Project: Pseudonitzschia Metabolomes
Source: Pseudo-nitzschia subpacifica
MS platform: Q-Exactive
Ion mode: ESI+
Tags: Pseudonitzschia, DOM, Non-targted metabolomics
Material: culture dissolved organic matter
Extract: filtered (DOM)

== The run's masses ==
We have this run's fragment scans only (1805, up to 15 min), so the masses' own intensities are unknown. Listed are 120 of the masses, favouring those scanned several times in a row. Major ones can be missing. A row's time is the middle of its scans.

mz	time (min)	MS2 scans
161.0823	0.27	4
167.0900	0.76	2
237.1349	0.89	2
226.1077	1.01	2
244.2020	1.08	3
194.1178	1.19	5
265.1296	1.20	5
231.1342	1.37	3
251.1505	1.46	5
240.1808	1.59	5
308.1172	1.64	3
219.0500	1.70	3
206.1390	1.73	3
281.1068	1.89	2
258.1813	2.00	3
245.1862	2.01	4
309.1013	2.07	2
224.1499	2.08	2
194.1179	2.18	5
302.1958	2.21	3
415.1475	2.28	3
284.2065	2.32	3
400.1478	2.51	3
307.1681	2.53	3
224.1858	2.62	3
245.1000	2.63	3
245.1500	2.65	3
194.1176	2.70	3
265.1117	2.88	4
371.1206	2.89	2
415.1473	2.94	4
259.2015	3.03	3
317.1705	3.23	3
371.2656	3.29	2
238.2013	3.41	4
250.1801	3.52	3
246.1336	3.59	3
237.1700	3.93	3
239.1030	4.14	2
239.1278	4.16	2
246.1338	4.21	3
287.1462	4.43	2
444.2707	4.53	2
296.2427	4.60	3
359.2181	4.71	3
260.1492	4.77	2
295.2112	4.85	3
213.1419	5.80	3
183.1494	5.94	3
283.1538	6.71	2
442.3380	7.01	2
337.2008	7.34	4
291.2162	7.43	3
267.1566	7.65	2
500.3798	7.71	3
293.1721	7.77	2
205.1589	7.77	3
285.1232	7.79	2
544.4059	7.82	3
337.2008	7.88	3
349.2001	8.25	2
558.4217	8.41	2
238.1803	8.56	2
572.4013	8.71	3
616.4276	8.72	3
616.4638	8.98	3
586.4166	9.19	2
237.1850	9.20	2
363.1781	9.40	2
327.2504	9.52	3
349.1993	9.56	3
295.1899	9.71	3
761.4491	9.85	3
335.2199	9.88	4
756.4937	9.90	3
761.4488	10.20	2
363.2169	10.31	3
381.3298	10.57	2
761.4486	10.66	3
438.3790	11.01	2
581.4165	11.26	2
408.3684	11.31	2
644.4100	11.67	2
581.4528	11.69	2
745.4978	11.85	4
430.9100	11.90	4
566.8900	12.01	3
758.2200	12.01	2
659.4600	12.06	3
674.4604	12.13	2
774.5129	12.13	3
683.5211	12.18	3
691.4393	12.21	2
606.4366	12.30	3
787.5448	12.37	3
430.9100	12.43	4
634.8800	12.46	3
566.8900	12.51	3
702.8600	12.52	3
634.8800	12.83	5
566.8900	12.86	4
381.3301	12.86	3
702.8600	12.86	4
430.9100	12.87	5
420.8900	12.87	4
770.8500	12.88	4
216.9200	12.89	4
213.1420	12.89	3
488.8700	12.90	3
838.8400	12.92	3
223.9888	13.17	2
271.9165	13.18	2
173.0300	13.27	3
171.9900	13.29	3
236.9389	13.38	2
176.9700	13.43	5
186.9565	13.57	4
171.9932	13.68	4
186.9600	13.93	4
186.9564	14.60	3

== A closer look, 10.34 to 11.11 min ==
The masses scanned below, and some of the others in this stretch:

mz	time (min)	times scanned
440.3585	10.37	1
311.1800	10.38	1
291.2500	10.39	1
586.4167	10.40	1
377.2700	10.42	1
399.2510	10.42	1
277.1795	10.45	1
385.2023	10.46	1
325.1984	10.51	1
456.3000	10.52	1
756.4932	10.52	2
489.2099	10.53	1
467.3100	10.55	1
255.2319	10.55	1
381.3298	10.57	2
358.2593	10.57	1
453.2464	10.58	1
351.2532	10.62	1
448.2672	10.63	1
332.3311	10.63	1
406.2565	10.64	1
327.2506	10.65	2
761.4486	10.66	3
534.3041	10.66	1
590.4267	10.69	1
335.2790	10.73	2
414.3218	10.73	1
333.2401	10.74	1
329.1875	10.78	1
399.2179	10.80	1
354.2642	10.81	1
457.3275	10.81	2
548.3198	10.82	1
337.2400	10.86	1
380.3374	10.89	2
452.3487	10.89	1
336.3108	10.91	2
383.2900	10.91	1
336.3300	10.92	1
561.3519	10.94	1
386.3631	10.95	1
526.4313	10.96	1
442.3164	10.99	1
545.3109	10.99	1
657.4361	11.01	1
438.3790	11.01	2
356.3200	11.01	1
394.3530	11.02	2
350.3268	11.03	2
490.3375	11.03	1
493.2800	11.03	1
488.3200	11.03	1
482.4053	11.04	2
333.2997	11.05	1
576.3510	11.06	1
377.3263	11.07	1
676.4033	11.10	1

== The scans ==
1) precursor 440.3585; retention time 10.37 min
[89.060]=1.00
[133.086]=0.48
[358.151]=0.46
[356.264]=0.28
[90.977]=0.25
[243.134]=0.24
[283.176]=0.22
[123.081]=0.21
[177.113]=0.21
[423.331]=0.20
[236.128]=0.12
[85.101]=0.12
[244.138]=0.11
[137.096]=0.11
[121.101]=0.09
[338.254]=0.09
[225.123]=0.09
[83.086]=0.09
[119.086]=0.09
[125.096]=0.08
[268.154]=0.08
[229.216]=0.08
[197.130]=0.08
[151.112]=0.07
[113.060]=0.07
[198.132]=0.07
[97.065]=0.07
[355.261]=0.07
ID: C22H50NO7+; most likely C22H46O7 as [M+NH4]+. No structure assigned. (p = 0.75). Likely class: Organooxygen compounds.
Structure candidates for C22H46O7 [M+NH4]+, most likely first: CCCCCCCCCCOCCOCCOCCOCCOCCOCCO 0.38 | OCCCCCCCCCCCCOCCOCCOCCOCCOCCO 0.05 | none of these 0.57
Fragment ions: 423.331 = C22H47O7+ (NH3 lost) | 338.254 = C16H36NO6+ (C6H14O lost) | 283.176 = C12H27O7+ (C10H23N lost) | 229.216 = C14H29O2+ | 177.113 = C8H17O4+ | 151.112 = C10H15O+ | 137.096 = C9H13O+ | 133.086 = C6H13O3+ | 125.096 = C8H13O+ | 123.081 = C8H11O+ | 121.101 = C9H13+ | 119.086 = C9H11+ | 113.060 = C6H9O2+ | 97.065 = C6H9O+ | 89.060 = C4H9O2+ | 85.101 = C6H13+ | 83.086 = C6H11+

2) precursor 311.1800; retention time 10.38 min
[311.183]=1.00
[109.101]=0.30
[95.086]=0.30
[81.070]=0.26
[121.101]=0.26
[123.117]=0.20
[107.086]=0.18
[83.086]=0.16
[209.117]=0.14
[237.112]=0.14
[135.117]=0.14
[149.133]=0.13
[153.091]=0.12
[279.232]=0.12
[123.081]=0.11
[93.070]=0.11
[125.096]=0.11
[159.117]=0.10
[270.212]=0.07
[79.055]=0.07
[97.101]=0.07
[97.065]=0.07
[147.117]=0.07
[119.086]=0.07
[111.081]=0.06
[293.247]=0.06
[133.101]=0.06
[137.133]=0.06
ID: Fragments with one fitting formula: 159.117 C12H15+, 149.133 C11H17+, 147.117 C11H15+, 137.133 C10H17+, 135.117 C10H15+, 133.101 C10H13+, 125.096 C8H13O+, 123.117 C9H15+, 123.081 C8H11O+, 121.101 C9H13+, 119.086 C9H11+, 111.081 C7H11O+, 109.101 C8H13+, 107.086 C8H11+, 97.101 C7H13+, 97.065 C6H9O+, 95.086 C7H11+, 93.070 C7H9+, 83.086 C6H11+, 81.070 C6H9+, 79.055 C6H7+. Candidate ion formulas, none certain: C24H23+ 0.43. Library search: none.

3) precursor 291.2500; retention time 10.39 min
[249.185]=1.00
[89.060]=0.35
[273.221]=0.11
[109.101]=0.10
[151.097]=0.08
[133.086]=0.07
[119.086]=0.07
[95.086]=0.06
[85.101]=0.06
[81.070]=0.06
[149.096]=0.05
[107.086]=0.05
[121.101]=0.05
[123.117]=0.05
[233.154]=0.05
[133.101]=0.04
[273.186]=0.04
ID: Fragments with one fitting formula: 89.060 C4H9O2+, 85.101 C6H13+, 81.070 C6H9+. No confident formula. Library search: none.

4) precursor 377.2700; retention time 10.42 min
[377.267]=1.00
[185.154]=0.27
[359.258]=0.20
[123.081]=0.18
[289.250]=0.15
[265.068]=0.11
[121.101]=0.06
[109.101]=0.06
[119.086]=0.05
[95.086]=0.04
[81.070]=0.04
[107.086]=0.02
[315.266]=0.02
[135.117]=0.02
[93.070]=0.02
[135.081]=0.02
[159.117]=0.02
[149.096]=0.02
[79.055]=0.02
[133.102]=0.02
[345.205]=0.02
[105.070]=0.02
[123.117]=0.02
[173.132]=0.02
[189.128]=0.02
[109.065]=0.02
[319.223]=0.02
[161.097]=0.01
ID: Candidate ion formulas, none certain: C23H37O4+ 0.83. If C23H37O4+: fragments: 359.258 C23H35O3+, 189.128 C13H17O+, 185.154 C11H21O2+, 161.097 C11H13O+, 159.117 C12H15+, 149.096 C10H13O+, 135.117 C10H15+, 135.081 C9H11O+, 133.102 C10H13+, 123.117 C9H15+, 123.081 C8H11O+, 121.101 C9H13+, 119.086 C9H11+, 109.101 C8H13+, 109.065 C7H9O+, 107.086 C8H11+, 105.070 C8H9+, 95.086 C7H11+, 93.070 C7H9+, 81.070 C6H9+, 79.055 C6H7+. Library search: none.

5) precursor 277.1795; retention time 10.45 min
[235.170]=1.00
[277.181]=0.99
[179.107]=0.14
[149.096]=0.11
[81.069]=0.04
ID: C17H25O3+; most likely C17H24O3 as [M+H]+. No structure assigned. (p = 0.71).
Structure candidates for C17H24O3 [M+H]+, most likely first: (3,6-ditert-butyl-2-formylphenyl) acetate, CC(=O)Oc1c(C(C)(C)C)ccc(C(C)(C)C)c1C=O 0.09 | (2,6-ditert-butyl-4-formylphenyl) acetate, CC(=O)Oc1c(C(C)(C)C)cc(C=O)cc1C(C)(C)C 0.04 | CC(=O)OC=C1C=C(C(C)(C)C)C(=O)C(C(C)(C)C)=C1 0.03 | none of these 0.84
Fragment ions: 277.181 = C17H25O3+ (precursor) | 235.170 = C15H23O2+ (C2H2O lost) | 179.107 = C11H15O2+ (C6H10O lost) | 149.096 = C10H13O+ (C7H12O2 lost)

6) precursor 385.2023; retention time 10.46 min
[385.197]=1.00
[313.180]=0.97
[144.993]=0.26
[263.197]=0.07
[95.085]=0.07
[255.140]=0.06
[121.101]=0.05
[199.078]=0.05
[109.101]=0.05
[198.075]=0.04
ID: Fragments with one fitting formula: 121.101 C9H13+, 95.085 C7H11+. No confident formula. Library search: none.

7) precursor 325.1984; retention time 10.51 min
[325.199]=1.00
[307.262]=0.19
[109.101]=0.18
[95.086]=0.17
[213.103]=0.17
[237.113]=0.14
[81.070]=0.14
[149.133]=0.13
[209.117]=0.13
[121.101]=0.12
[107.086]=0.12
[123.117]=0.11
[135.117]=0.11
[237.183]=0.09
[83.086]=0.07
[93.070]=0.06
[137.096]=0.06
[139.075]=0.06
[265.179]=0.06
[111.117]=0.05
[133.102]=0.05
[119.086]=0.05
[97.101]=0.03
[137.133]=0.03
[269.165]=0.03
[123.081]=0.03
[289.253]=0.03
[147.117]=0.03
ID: Best ion formula, uncertain: C16H30NaO5+. (p = 0.75).
Fragment ions: 325.199 = C16H30NaO5+ (precursor) | 265.179 = C16H25O3+ | 237.183 = C13H26NaO2+ (C3H4O3 lost) | 149.133 = C11H17+ | 147.117 = C11H15+ | 139.075 = C8H11O2+ | 137.133 = C10H17+ (C6H13NaO5 lost) | 137.096 = C9H13O+ | 135.117 = C10H15+ | 133.102 = C10H13+ | 123.117 = C9H15+ | 123.081 = C8H11O+ | 121.101 = C9H13+ | 119.086 = C9H11+ | 111.117 = C8H15+ | 109.101 = C8H13+ | 107.086 = C8H11+ | 97.101 = C7H13+ | 95.086 = C7H11+ | 93.070 = C7H9+ | 83.086 = C6H11+ | 81.070 = C6H9+

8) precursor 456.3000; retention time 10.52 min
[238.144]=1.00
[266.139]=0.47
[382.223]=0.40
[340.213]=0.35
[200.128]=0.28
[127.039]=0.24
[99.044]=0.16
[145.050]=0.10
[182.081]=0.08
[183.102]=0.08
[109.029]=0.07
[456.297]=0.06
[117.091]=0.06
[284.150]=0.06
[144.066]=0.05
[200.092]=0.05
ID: Fragments with one fitting formula: 145.050 C6H9O4+, 144.066 C6H10NO3+, 127.039 C6H7O3+, 117.091 C6H13O2+, 109.029 C6H5O2+, 99.044 C5H7O2+. No confident formula. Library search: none.

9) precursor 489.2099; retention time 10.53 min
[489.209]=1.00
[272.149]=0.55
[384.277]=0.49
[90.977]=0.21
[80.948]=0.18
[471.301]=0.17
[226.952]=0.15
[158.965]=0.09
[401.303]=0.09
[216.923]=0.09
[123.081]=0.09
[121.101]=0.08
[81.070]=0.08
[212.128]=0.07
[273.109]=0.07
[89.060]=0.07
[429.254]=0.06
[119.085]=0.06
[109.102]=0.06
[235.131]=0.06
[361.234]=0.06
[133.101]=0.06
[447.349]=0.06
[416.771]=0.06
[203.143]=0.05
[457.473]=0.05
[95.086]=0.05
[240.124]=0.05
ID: Best ion formula, uncertain: C24H34NaO9+.

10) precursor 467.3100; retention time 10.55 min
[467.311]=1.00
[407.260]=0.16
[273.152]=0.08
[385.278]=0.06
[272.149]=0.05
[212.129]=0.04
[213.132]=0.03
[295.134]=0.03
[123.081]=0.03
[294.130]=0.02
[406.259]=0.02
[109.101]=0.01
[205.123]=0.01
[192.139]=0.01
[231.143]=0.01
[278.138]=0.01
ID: Fragments with one fitting formula: 123.081 C8H11O+, 109.101 C8H13+. No confident formula. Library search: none.

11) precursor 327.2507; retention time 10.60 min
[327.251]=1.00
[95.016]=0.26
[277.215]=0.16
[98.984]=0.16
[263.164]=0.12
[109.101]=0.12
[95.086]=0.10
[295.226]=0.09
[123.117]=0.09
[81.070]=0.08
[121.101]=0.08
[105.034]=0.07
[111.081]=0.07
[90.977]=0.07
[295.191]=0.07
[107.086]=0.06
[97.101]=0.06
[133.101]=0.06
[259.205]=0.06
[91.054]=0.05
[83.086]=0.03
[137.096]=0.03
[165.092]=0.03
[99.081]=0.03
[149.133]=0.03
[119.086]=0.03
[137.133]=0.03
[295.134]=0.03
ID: Composition C17H36NaO4+; not identified further. Another ion of the same compound would help confirm this.

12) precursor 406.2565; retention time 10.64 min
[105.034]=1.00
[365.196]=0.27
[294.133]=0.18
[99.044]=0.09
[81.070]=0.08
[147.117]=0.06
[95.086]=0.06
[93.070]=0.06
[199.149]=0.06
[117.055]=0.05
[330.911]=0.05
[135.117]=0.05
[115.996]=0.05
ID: Fragments with one fitting formula: 147.117 C11H15+, 135.117 C10H15+, 117.055 C5H9O3+, 99.044 C5H7O2+, 95.086 C7H11+, 93.070 C7H9+, 81.070 C6H9+. No confident formula. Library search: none.

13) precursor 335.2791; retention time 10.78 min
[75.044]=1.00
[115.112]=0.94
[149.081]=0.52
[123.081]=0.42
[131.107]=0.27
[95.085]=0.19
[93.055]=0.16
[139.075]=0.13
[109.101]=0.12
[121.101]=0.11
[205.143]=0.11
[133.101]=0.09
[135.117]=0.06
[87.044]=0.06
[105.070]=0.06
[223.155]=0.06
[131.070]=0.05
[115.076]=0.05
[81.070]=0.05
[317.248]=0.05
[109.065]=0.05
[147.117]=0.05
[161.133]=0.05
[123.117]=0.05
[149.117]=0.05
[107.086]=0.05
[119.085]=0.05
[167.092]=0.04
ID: C18H39O5+; most likely C18H38O5 as [M+H]+. No structure assigned. (p = 0.94).
Fragment ions: 223.155 = C10H23O5+ (C8H16 lost) | 205.143 = C10H21O4+ (C8H18O lost) | 167.092 = C6H15O5+ (C12H24 lost) | 161.133 = C12H17+ | 149.117 = C7H17O3+ (C11H22O2 lost) | 149.081 = C6H13O4+ (C12H26O lost) | 147.117 = C11H15+ | 139.075 = C8H11O2+ | 135.117 = C10H15+ | 133.101 = C10H13+ | 131.107 = C7H15O2+ | 131.070 = C6H11O3+ | 123.117 = C9H15+ | 123.081 = C8H11O+ | 121.101 = C9H13+ | 119.085 = C9H11+ | 115.112 = C7H15O+ | 115.076 = C6H11O2+ | 109.101 = C8H13+ | 109.065 = C7H9O+ | 107.086 = C8H11+ | 105.070 = C8H9+ | 95.085 = C7H11+ | 93.055 = C3H9O3+ | 87.044 = C4H7O2+ | 81.070 = C6H9+ | 75.044 = C3H7O2+

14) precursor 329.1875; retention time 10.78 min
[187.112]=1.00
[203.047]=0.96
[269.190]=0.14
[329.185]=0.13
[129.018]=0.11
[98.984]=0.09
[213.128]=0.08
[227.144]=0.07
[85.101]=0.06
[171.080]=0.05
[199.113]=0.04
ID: Fragments with one fitting formula: 129.018 C5H5O4+, 85.101 C6H13+. No confident formula. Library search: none.

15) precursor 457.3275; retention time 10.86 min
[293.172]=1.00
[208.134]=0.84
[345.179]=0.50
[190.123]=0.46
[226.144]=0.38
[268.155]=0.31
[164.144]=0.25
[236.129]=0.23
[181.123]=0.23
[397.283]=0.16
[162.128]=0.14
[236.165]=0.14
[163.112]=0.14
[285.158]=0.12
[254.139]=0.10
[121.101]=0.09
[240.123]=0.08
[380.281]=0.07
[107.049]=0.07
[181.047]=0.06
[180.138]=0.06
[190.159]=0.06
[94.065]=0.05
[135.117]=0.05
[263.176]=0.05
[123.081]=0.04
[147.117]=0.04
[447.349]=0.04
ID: Best ion formula, uncertain: C24H45N2O6+. Another ion of the same compound would help confirm this. (p = 0.72).
Fragment ions: 397.283 = C22H39NO5+• | 380.281 = C22H38NO4+ (C2H7NO2 lost) | 285.158 = C14H23NO5+• | 268.155 = C14H22NO4+ (C10H23NO2 lost) | 254.139 = C13H20NO4+ | 240.123 = C12H18NO4+ | 236.165 = C14H22NO2+ | 236.129 = C13H18NO3+ | 226.144 = C12H20NO3+ | 208.134 = C12H18NO2+ | 190.159 = C13H20N+ | 190.123 = C12H16NO+ | 181.123 = C11H17O2+ | 180.138 = C11H18NO+ | 164.144 = C11H18N+ | 163.112 = C11H15O+ | 162.128 = C11H16N+ | 147.117 = C11H15+ | 135.117 = C10H15+ | 123.081 = C8H11O+ | 121.101 = C9H13+ | 107.049 = C7H7O+ | 94.065 = C6H8N+

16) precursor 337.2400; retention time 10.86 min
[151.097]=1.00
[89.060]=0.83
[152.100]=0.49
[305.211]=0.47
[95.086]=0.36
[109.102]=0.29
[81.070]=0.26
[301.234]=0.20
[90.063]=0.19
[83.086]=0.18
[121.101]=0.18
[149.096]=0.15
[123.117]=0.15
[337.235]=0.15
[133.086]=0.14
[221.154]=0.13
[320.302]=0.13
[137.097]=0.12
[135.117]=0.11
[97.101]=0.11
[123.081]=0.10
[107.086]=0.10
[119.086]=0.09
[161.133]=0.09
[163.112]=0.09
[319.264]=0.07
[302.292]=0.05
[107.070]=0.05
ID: Fragments with one fitting formula: 161.133 C12H17+, 151.097 C6H15O4+, 137.097 C9H13O+, 135.117 C10H15+, 133.086 C6H13O3+, 123.117 C9H15+, 123.081 C8H11O+, 121.101 C9H13+, 119.086 C9H11+, 109.102 C8H13+, 107.086 C8H11+, 97.101 C7H13+, 95.086 C7H11+, 89.060 C4H9O2+, 83.086 C6H11+, 81.070 C6H9+. No confident formula. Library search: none.

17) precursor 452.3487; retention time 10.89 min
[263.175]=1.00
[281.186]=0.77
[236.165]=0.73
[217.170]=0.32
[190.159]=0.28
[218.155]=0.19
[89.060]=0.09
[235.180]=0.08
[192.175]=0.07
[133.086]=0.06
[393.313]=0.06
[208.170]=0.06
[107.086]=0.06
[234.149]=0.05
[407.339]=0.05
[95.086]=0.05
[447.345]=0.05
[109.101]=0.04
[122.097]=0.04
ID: Candidate ion formulas, none certain: C25H46N3O4+ 0.83. Top candidate: [M+H]+ of C25H45N3O4. If C25H46N3O4+: assigned ions: 393.313 C23H41N2O3+, 281.186 C15H25N2O3+, 263.175 C15H23N2O2+, 236.165 C14H22NO2+, 235.180 C14H23N2O+, 234.149 C14H20NO2+, 218.155 C14H20NO+, 217.170 C14H21N2+, 208.170 C13H22NO+, 192.175 C13H22N+, 190.159 C13H20N+, 122.097 C8H12N+, 109.101 C8H13+, 107.086 C8H11+, 95.086 C7H11+. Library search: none.

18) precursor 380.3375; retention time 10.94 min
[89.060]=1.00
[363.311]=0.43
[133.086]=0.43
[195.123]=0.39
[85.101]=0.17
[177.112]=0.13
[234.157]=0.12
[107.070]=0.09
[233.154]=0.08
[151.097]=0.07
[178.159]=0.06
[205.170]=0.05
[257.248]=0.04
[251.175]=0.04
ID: Likely 3,6,9,12-Tetraoxatetracosan-1-ol, CCCCCCCCCCCCOCCOCCOCCOCCO or a close isomer (C20H42O5, [M+NH4]+). (p = 0.82). Likely class: Organooxygen compounds.
Fragment ions: 363.311 = C20H43O5+ (NH3 lost) | 195.123 = C8H19O5+ (C12H27N lost) | 178.159 = C12H20N+ | 151.097 = C6H15O4+ | 107.070 = C4H11O3+ | 85.101 = C6H13+

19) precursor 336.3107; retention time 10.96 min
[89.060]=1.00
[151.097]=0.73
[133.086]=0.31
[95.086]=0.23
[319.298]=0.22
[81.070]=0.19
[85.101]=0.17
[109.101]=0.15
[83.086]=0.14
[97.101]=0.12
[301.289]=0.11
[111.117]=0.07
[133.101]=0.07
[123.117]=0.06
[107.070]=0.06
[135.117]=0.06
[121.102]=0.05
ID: Likely Triethylene Glycol Monododecyl Ether, CCCCCCCCCCCCOCCOCCOCCO or a close isomer (C18H38O4, [M+NH4]+). (p = 0.78).
Fragment ions: 151.097 = C6H15O4+ (C12H27N lost) | 135.117 = C10H15+ | 133.101 = C10H13+ | 123.117 = C9H15+ | 121.102 = C9H13+ | 111.117 = C8H15+ | 109.101 = C8H13+ | 107.070 = C4H11O3+ | 97.101 = C7H13+ | 95.086 = C7H11+ | 85.101 = C6H13+ | 83.086 = C6H11+ | 81.070 = C6H9+

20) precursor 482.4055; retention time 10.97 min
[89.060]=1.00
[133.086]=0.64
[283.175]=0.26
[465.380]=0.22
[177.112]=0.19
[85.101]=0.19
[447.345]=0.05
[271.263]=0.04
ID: C25H56NO7+; most likely C25H52O7 as [M+NH4]+. No structure assigned. (p = 0.99). Likely class: Organooxygen compounds.
Fragment ions: 465.380 = C25H53O7+ (NH3 lost) | 283.175 = C12H27O7+ (C13H29N lost) | 85.101 = C6H13+

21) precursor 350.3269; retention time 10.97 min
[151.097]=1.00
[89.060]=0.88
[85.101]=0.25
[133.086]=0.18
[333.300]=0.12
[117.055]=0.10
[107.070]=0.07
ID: [M+NH4]+ of C19H40O4; a weak lead is 2-[2-(2-tridecoxyethoxy)ethoxy]ethanol, CCCCCCCCCCCCCOCCOCCOCCO or something close to it. (p = 0.57). Likely class: Organooxygen compounds.
Fragment ions: 333.300 = C19H41O4+ (NH3 lost) | 151.097 = C6H15O4+ (C13H29N lost) | 117.055 = C5H9O3+ | 107.070 = C4H11O3+ | 85.101 = C6H13+

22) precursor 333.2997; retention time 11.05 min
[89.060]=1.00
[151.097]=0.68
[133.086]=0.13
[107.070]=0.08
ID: Elutes with scan 21, and together they fit one molecule, C19H40O4, as [M+NH4]+ there and [M+H]+ here. [M+H]+ of C19H40O4; a weak lead is 2-[2-(2-tridecoxyethoxy)ethoxy]ethanol, CCCCCCCCCCCCCOCCOCCOCCO or something close to it. (p = 0.70). Likely class: Organooxygen compounds.
Fragment ions: 151.097 = C6H15O4+ (C13H26 lost) | 107.070 = C4H11O3+

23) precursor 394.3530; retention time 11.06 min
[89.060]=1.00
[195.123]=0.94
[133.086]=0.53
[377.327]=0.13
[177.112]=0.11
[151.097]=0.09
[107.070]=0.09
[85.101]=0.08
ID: C21H48NO5+; most likely C21H44O5 as [M+NH4]+. No structure assigned. (p = 0.98).
Structure candidates for C21H44O5 [M+NH4]+, most likely first: 2-[2-[2-(2-tridecoxyethoxy)ethoxy]ethoxy]ethanol, CCCCCCCCCCCCCOCCOCCOCCOCCO 0.13 | 2-[2-[2-(2-tridecan-7-yloxyethoxy)ethoxy]ethoxy]ethanol, CCCCCCC(CCCCCC)OCCOCCOCCOCCO 0.06 | CCCCCCCCCCCC(C)OCCOCCOCCOCCO (in silico) 0.04 | none of these 0.77
Fragment ions: 377.327 = C21H45O5+ (NH3 lost) | 195.123 = C8H19O5+ (C13H29N lost) | 151.097 = C6H15O4+ | 107.070 = C4H11O3+ | 85.101 = C6H13+

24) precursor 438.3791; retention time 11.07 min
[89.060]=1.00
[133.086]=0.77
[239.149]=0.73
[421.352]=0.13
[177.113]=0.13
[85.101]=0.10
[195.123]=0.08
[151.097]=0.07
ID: C23H52NO6+; most likely C23H48O6 as [M+NH4]+. No structure assigned. (p = 0.98). Likely class: Organooxygen compounds.
Fragment ions: 421.352 = C23H49O6+ (NH3 lost) | 239.149 = C10H23O6+ (C13H29N lost) | 195.123 = C8H19O5+ | 151.097 = C6H15O4+ | 85.101 = C6H13+

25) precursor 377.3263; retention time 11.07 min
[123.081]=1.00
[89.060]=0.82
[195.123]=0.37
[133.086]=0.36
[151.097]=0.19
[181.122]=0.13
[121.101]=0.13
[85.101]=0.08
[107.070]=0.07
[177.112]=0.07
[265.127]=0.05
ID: Elutes with scan 23, and the two masses fit one molecule, C21H44O5, as [M+NH4]+ there and [M+H]+ here. [M+H]+ of C21H44O5; a weak lead is 2-[2-[2-(2-tridecoxyethoxy)ethoxy]ethoxy]ethanol, CCCCCCCCCCCCCOCCOCCOCCOCCO or something close to it. (p = 0.51). Likely class: Organooxygen compounds.
Fragment ions: 195.123 = C8H19O5+ (C13H26 lost) | 181.122 = C11H17O2+ | 151.097 = C6H15O4+ | 123.081 = C8H11O+ | 121.101 = C9H13+ | 107.070 = C4H11O3+ | 85.101 = C6H13+

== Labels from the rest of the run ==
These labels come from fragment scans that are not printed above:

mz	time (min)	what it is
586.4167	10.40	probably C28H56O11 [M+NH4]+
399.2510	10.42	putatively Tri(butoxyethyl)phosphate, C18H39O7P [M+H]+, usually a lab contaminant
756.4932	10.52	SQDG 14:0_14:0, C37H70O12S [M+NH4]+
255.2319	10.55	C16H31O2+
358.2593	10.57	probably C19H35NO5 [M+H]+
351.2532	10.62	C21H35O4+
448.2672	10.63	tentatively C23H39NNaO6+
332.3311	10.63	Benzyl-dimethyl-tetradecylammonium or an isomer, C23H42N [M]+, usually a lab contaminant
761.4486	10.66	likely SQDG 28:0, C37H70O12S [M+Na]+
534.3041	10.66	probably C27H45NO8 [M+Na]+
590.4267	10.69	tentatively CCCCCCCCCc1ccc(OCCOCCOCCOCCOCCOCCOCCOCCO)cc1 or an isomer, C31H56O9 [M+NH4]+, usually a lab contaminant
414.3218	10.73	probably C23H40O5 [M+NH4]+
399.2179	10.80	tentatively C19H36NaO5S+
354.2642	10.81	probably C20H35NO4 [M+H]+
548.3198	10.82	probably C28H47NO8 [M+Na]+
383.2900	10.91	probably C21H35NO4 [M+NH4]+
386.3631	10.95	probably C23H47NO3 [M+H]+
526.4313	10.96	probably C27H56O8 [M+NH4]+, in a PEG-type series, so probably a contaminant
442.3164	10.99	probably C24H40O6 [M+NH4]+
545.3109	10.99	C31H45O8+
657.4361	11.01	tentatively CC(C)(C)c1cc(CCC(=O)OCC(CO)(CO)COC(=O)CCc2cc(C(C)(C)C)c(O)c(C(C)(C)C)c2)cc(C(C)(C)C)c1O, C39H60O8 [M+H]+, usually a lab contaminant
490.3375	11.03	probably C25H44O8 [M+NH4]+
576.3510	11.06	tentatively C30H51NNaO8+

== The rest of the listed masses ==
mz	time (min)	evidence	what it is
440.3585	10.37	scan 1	probably C22H46O7 [M+NH4]+
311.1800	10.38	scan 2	unassigned
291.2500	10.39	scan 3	unassigned
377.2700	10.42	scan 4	unassigned
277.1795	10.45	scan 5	probably C17H24O3 [M+H]+
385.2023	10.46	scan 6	unassigned
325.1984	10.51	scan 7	tentatively C16H30NaO5+
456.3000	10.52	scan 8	unassigned
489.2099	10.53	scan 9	tentatively C24H34NaO9+
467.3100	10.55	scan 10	unassigned
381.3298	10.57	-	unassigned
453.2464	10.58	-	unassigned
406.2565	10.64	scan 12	unassigned
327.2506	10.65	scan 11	probably C17H36NaO4+
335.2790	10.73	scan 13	probably C18H38O5 [M+H]+
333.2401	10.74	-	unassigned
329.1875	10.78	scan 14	unassigned
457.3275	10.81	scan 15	tentatively C24H45N2O6+
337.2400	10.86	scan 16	unassigned
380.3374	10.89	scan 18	likely 3,6,9,12-Tetraoxatetracosan-1-ol or an isomer, C20H42O5 [M+NH4]+, usually a lab contaminant
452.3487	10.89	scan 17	unassigned
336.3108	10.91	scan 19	likely Triethylene Glycol Monododecyl Ether or an isomer, C18H38O4 [M+NH4]+, usually a lab contaminant
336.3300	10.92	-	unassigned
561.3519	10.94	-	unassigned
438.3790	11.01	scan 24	probably C23H48O6 [M+NH4]+, in a PEG-type series, so probably a contaminant
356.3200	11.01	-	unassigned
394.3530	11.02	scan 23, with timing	probably [M+NH4]+ of the molecule that gives 377.3263 (C21H44O5), usually a lab contaminant
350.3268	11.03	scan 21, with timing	probably [M+NH4]+ of the molecule that gives 333.2997 (tentatively 2-[2-(2-tridecoxyethoxy)ethoxy]ethanol or an isomer), usually a lab contaminant
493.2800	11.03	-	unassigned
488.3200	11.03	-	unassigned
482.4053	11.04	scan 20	probably C25H52O7 [M+NH4]+, in a PEG-type series, so probably a contaminant
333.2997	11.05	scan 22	tentatively 2-[2-(2-tridecoxyethoxy)ethoxy]ethanol or an isomer, C19H40O4 [M+H]+, usually a lab contaminant
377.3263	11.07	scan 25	tentatively 2-[2-[2-(2-tridecoxyethoxy)ethoxy]ethoxy]ethanol or an isomer, C21H44O5 [M+H]+, usually a lab contaminant
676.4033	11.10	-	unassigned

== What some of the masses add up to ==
- At 11.05 min, 2 masses probably come from one molecule, tentatively 2-[2-(2-tridecoxyethoxy)ethoxy]ethanol or an isomer (C19H40O4), usually a lab contaminant: 333.2997 [M+H]+ and 350.3268 [M+NH4]+.
- At 11.07 min, 2 masses probably come from one molecule, tentatively 2-[2-[2-(2-tridecoxyethoxy)ethoxy]ethoxy]ethanol or an isomer (C21H44O5), usually a lab contaminant: 377.3263 [M+H]+ and 394.3530 [M+NH4]+.